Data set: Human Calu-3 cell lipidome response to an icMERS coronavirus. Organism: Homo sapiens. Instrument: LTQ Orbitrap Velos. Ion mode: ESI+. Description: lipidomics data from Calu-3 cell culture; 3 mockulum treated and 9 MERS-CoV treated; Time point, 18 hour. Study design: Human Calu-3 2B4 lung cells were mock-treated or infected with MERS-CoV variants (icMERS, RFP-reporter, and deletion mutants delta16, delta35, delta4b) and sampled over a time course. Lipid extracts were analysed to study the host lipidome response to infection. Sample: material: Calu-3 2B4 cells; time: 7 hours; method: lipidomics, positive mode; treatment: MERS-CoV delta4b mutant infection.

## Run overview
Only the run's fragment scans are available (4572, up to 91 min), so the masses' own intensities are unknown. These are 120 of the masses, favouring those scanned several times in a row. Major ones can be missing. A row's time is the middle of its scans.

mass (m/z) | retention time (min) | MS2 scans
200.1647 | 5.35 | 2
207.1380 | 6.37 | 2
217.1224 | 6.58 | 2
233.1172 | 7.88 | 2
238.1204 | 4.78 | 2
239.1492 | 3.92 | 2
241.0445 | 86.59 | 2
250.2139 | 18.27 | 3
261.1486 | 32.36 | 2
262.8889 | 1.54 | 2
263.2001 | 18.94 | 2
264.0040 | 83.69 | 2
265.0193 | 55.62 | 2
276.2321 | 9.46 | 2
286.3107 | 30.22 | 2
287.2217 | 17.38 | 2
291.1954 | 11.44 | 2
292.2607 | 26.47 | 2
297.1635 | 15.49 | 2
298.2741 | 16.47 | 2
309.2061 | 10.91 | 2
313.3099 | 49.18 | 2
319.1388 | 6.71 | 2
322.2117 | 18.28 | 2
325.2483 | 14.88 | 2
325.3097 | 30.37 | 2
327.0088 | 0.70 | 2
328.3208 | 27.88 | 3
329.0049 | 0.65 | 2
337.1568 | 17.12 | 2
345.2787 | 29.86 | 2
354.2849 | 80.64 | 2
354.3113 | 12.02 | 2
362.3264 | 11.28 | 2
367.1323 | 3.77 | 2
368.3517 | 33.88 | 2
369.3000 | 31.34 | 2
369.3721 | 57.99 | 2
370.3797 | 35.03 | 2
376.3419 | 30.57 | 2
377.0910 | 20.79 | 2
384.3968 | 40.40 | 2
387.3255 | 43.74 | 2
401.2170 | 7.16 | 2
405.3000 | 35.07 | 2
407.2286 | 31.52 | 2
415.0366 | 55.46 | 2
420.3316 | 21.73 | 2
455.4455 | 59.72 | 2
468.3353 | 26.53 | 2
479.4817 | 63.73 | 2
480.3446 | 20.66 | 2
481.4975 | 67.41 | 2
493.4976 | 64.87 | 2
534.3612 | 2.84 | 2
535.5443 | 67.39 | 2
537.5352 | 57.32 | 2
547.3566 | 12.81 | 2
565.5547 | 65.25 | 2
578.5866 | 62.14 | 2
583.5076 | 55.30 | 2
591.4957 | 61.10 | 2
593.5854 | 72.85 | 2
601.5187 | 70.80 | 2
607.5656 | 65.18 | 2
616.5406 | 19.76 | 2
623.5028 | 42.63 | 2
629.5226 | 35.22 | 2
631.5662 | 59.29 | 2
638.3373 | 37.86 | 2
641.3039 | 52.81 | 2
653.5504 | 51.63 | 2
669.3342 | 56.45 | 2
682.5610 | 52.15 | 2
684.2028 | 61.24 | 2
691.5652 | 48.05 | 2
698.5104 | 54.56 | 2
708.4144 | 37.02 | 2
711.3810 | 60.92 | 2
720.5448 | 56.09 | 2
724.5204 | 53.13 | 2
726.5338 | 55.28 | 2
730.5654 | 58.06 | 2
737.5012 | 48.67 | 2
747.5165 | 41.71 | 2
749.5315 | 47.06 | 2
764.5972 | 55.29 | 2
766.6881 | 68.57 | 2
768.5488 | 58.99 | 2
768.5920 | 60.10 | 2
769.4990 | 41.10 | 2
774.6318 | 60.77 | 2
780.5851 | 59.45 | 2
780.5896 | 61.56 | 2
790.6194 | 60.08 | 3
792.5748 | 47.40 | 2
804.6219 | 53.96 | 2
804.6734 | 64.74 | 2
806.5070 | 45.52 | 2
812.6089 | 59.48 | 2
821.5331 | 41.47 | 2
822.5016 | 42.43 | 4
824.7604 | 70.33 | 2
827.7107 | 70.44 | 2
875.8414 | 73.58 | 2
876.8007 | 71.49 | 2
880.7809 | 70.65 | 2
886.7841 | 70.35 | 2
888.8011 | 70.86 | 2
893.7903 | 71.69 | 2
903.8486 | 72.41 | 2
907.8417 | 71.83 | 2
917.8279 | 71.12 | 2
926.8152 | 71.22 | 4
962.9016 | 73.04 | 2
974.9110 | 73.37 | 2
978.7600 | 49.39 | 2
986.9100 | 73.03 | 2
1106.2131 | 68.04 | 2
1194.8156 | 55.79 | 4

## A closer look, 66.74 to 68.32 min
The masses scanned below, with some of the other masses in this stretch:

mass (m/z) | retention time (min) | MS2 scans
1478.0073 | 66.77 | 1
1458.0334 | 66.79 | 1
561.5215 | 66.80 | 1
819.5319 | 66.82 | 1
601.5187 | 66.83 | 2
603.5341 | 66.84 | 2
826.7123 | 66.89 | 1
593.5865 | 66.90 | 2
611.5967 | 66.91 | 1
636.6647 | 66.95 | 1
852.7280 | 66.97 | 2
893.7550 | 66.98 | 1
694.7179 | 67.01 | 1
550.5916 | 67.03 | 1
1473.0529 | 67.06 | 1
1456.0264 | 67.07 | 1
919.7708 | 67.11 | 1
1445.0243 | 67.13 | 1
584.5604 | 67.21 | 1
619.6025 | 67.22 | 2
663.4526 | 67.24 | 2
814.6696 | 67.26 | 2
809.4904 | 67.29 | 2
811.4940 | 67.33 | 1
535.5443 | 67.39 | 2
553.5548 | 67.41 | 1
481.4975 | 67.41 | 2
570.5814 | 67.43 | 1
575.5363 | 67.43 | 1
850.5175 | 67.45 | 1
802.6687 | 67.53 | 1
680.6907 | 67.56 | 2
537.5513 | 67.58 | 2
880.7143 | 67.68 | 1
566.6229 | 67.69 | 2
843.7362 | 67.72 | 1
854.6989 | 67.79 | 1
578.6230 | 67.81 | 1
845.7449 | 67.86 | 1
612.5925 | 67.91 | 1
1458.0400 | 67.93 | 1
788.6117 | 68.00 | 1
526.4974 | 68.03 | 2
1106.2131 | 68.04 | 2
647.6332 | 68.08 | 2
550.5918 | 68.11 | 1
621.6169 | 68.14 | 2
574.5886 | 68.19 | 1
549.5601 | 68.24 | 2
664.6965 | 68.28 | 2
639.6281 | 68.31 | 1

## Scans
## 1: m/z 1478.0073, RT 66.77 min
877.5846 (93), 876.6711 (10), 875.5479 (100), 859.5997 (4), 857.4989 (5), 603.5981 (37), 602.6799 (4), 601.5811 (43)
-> Ion formula probably C81H148NaO17P2+. A better scan would help confirm this. Much of the strong signal is not assigned to this ion.

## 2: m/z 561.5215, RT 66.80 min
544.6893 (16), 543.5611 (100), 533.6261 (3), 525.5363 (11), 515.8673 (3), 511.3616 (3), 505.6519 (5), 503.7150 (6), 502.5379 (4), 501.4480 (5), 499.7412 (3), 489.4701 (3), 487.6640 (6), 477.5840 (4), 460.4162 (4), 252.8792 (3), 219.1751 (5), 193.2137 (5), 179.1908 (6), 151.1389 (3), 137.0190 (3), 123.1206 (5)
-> Reads as inorganic or metal-containing ion.

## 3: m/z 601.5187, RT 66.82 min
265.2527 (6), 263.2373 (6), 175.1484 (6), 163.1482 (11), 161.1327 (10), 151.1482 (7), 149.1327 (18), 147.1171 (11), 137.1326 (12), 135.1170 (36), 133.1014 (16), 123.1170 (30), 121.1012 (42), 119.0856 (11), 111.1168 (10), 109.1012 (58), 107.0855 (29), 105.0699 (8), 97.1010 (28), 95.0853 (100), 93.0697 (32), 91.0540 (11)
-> Ion C39H69O4+, likely [M+H-H2O]+ of C39H70O5; structure open.
Annotated peaks: 265.2527 C18H33O+; 263.2373 C18H31O+; 175.1484 C13H19+; 163.1482 C12H19+; 161.1327 C12H17+; 151.1482 C11H19+; 149.1327 C11H17+; 147.1171 C11H15+; 137.1326 C10H17+; 135.1170 C10H15+; 133.1014 C10H13+; 123.1170 C9H15+; 121.1012 C9H13+; 119.0856 C9H11+; 111.1168 C8H15+; 109.1012 C8H13+; 107.0855 C8H11+; 105.0699 C8H9+; 97.1010 C7H13+; 95.0853 C7H11+; 93.0697 C7H9+; 91.0540 C7H7+

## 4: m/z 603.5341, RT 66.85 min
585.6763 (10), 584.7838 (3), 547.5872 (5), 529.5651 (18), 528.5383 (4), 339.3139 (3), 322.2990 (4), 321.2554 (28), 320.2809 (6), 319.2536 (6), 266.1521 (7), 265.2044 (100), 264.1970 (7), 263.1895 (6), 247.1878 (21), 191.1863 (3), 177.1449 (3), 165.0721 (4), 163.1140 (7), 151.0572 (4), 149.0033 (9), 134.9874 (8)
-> The ion is C39H71O4+. A better scan would help confirm this.

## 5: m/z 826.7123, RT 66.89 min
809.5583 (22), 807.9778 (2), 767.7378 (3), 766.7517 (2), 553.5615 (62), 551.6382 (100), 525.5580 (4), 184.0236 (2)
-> The ion is C49H96NO8+. A better scan would help confirm this.

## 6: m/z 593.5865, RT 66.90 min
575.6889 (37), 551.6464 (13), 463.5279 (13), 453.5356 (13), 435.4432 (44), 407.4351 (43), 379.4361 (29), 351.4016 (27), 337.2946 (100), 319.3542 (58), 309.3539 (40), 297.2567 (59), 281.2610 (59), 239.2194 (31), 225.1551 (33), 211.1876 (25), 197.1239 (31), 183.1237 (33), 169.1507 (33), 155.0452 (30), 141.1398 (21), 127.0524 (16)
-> Ion formula probably C39H77O3+. A better scan would help confirm this. Much of the strong signal is not assigned to this ion.

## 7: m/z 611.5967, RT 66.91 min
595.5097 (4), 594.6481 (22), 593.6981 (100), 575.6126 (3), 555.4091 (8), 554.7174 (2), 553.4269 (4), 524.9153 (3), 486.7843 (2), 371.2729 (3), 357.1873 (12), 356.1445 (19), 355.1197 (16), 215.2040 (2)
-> Ion formula probably C39H79O4+. A better scan would help confirm this. Much of the strong signal is not assigned to this ion.

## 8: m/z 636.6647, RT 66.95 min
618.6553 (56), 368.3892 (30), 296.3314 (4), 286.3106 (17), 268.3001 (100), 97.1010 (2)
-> [M+H]+ of C42H85NO2; a weak lead is N-[(2S,3R)-3-hydroxyoctadecan-2-yl]tetracosanamide, CCCCCCCCCCCCCCCCCCCCCCCC(=O)NC(C)C(O)CCCCCCCCCCCCCCC or something close to it.
Annotated peaks: 618.6553 C42H84NO+ loss of H2O; 368.3892 C24H50NO+; 296.3314 C20H42N+; 286.3106 C18H40NO+; 268.3001 C18H38N+

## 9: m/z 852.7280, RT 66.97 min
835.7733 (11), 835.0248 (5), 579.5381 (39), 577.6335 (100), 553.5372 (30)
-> Ion formula probably C51H98NO8+. A better scan would help confirm this.

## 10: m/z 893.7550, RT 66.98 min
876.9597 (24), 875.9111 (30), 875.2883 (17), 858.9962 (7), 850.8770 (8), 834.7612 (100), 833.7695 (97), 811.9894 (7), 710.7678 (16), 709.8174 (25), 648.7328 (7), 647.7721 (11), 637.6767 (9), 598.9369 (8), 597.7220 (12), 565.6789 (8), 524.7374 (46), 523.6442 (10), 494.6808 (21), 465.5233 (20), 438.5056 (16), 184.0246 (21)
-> The ion is C53H101N2O8+. This ion alone may not settle the call.

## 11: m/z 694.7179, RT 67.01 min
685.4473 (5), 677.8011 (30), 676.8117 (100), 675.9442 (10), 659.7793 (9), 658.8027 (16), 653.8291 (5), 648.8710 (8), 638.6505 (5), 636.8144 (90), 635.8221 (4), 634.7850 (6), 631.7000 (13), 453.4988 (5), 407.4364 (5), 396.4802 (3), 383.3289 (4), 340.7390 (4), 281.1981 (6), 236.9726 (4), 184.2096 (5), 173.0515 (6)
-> Reads as inorganic or metal-containing ion.

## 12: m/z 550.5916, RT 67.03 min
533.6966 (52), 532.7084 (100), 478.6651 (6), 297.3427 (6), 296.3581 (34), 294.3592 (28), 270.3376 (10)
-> The ion is C37H76NO+. A better scan would help confirm this.

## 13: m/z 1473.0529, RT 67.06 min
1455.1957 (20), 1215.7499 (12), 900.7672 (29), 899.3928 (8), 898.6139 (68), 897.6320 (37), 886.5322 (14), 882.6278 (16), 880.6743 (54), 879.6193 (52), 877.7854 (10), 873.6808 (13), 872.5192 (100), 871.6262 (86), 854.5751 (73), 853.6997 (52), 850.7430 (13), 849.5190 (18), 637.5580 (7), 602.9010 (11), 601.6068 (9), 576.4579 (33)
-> Ion formula probably C81H152NO17P2+. A better scan would help confirm this. Much of the strong signal is not assigned to this ion.

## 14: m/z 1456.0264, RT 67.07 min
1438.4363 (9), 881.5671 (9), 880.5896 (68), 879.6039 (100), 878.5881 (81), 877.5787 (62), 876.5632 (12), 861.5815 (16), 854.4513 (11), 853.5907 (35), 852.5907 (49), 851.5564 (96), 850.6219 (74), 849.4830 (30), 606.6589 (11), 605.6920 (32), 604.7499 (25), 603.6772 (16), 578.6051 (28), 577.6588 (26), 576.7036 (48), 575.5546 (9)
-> Ion formula probably C81H149O17P2+. This ion alone may not settle the call. Much of the strong signal is not assigned to this ion.

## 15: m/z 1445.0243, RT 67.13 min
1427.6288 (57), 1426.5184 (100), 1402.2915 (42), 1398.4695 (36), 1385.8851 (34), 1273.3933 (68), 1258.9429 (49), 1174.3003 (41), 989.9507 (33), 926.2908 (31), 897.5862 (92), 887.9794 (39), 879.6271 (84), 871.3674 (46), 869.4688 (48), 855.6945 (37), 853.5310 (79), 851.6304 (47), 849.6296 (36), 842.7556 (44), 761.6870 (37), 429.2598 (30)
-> Ion formula probably C77H149NNaO17P2+. This ion alone may not settle the call. Much of the strong signal is not assigned to this ion.

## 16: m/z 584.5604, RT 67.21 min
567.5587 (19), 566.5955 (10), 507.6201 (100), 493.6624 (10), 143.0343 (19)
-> Ion formula probably C36H74NO4+. Much of the strong signal is not assigned to this ion.

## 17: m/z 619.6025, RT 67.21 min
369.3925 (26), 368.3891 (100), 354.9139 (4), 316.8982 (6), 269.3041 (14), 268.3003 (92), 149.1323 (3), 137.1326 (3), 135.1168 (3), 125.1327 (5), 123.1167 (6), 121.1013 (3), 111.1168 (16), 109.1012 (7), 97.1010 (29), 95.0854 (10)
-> By mass alone: 125.1327 C9H17+, 123.1167 C9H15+, 111.1168 C8H15+, 109.1012 C8H13+, 97.1010 C7H13+, 95.0854 C7H11+.

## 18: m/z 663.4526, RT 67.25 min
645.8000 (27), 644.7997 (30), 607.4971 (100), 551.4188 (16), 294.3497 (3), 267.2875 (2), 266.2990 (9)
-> The ion is C42H64O4P+. A better scan would help confirm this. Much of the strong signal is not assigned to this ion.

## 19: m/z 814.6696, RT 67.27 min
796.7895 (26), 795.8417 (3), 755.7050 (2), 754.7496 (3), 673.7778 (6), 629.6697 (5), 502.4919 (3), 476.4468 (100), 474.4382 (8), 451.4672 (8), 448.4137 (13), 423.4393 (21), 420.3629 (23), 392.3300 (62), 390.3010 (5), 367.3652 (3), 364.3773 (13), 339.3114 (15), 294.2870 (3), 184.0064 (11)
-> The ion is C47H93NO7P+. Likely class: Glycerophospholipids. A better scan would help confirm this.
Annotated peaks: 476.4468 C31H58NO2+; 448.4137 C29H54NO2+; 420.3629 C30H46N+; 390.3010 C24H40NO3+

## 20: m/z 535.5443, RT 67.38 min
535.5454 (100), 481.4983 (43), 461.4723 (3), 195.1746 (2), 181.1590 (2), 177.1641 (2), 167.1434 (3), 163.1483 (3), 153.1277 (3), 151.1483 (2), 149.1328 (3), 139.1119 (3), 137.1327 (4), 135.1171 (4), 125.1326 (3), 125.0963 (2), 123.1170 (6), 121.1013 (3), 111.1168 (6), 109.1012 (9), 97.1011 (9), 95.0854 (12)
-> Reads as inorganic or metal-containing ion. A better scan would help confirm this.

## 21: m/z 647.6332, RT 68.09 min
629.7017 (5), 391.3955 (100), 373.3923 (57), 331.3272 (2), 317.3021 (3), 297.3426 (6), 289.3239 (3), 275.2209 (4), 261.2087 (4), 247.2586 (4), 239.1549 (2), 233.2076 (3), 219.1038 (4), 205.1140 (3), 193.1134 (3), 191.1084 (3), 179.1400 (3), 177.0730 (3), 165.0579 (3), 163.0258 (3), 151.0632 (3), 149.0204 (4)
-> Ion formula probably C43H83O3+.

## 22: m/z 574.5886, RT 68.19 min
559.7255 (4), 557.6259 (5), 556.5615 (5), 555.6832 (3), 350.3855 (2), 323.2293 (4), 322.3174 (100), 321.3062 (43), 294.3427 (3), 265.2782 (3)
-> Ion formula probably C37H77NNaO+. This ion alone may not settle the call.

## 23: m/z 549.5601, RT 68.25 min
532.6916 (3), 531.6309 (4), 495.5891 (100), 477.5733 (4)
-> Ion formula probably C37H73O2+. A better scan would help confirm this. Much of the strong signal is not assigned to this ion.

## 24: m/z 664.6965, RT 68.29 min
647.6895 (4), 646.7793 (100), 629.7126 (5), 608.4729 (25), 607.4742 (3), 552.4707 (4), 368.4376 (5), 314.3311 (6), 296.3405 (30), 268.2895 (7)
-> The ion is C44H90NO2+. A better scan would help confirm this. Much of the strong signal is not assigned to this ion.

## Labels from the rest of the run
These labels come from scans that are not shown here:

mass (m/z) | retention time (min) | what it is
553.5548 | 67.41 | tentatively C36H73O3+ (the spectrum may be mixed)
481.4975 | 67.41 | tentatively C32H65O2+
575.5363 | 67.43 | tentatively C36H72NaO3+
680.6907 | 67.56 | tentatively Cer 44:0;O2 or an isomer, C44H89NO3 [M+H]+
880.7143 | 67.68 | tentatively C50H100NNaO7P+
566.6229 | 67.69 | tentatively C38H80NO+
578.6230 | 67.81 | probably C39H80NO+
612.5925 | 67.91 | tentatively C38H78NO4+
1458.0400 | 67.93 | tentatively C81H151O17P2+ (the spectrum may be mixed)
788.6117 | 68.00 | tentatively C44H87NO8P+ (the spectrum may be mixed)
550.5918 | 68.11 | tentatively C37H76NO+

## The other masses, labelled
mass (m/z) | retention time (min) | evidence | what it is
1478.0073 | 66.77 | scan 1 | tentatively C81H148NaO17P2+ (the spectrum may be mixed)
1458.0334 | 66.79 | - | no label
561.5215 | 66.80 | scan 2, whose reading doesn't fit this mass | no label
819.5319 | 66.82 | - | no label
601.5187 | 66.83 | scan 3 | probably C39H70O5 [M+H-H2O]+
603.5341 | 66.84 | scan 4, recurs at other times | probably C39H71O4+ (perhaps background, or a peak's tail)
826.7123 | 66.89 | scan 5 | probably C49H96NO8+
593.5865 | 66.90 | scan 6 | tentatively C39H77O3+ (the spectrum may be mixed)
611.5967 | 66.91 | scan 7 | tentatively C39H79O4+ (the spectrum may be mixed)
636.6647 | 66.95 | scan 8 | tentatively N-[(2S,3R)-3-hydroxyoctadecan-2-yl]tetracosanamide or an isomer, C42H85NO2 [M+H]+
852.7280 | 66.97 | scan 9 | tentatively C51H98NO8+
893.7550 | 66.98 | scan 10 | probably C53H101N2O8+
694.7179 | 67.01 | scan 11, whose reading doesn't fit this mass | no label
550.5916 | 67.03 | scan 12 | probably C37H76NO+
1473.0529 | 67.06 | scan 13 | tentatively C81H152NO17P2+ (the spectrum may be mixed)
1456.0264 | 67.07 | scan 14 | tentatively C81H149O17P2+ (the spectrum may be mixed)
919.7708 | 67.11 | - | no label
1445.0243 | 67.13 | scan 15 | tentatively C77H149NNaO17P2+ (the spectrum may be mixed)
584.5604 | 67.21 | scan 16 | tentatively C36H74NO4+ (the spectrum may be mixed)
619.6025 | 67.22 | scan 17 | no label
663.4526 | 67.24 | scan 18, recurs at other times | probably C42H64O4P+ (the spectrum may be mixed) (perhaps background, or a peak's tail)
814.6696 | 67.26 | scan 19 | probably C47H93NO7P+
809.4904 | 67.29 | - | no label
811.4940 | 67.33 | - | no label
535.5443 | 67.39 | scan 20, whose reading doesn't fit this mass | no label
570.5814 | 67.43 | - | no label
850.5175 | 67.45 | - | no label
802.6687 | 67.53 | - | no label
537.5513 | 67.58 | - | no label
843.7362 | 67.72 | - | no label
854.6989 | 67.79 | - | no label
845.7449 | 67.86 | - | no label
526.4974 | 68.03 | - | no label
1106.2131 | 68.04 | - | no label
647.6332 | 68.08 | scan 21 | tentatively C43H83O3+
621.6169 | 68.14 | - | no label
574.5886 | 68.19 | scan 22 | tentatively C37H77NNaO+
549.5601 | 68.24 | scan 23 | tentatively C37H73O2+ (the spectrum may be mixed)
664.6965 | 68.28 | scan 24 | probably C44H90NO2+ (the spectrum may be mixed)
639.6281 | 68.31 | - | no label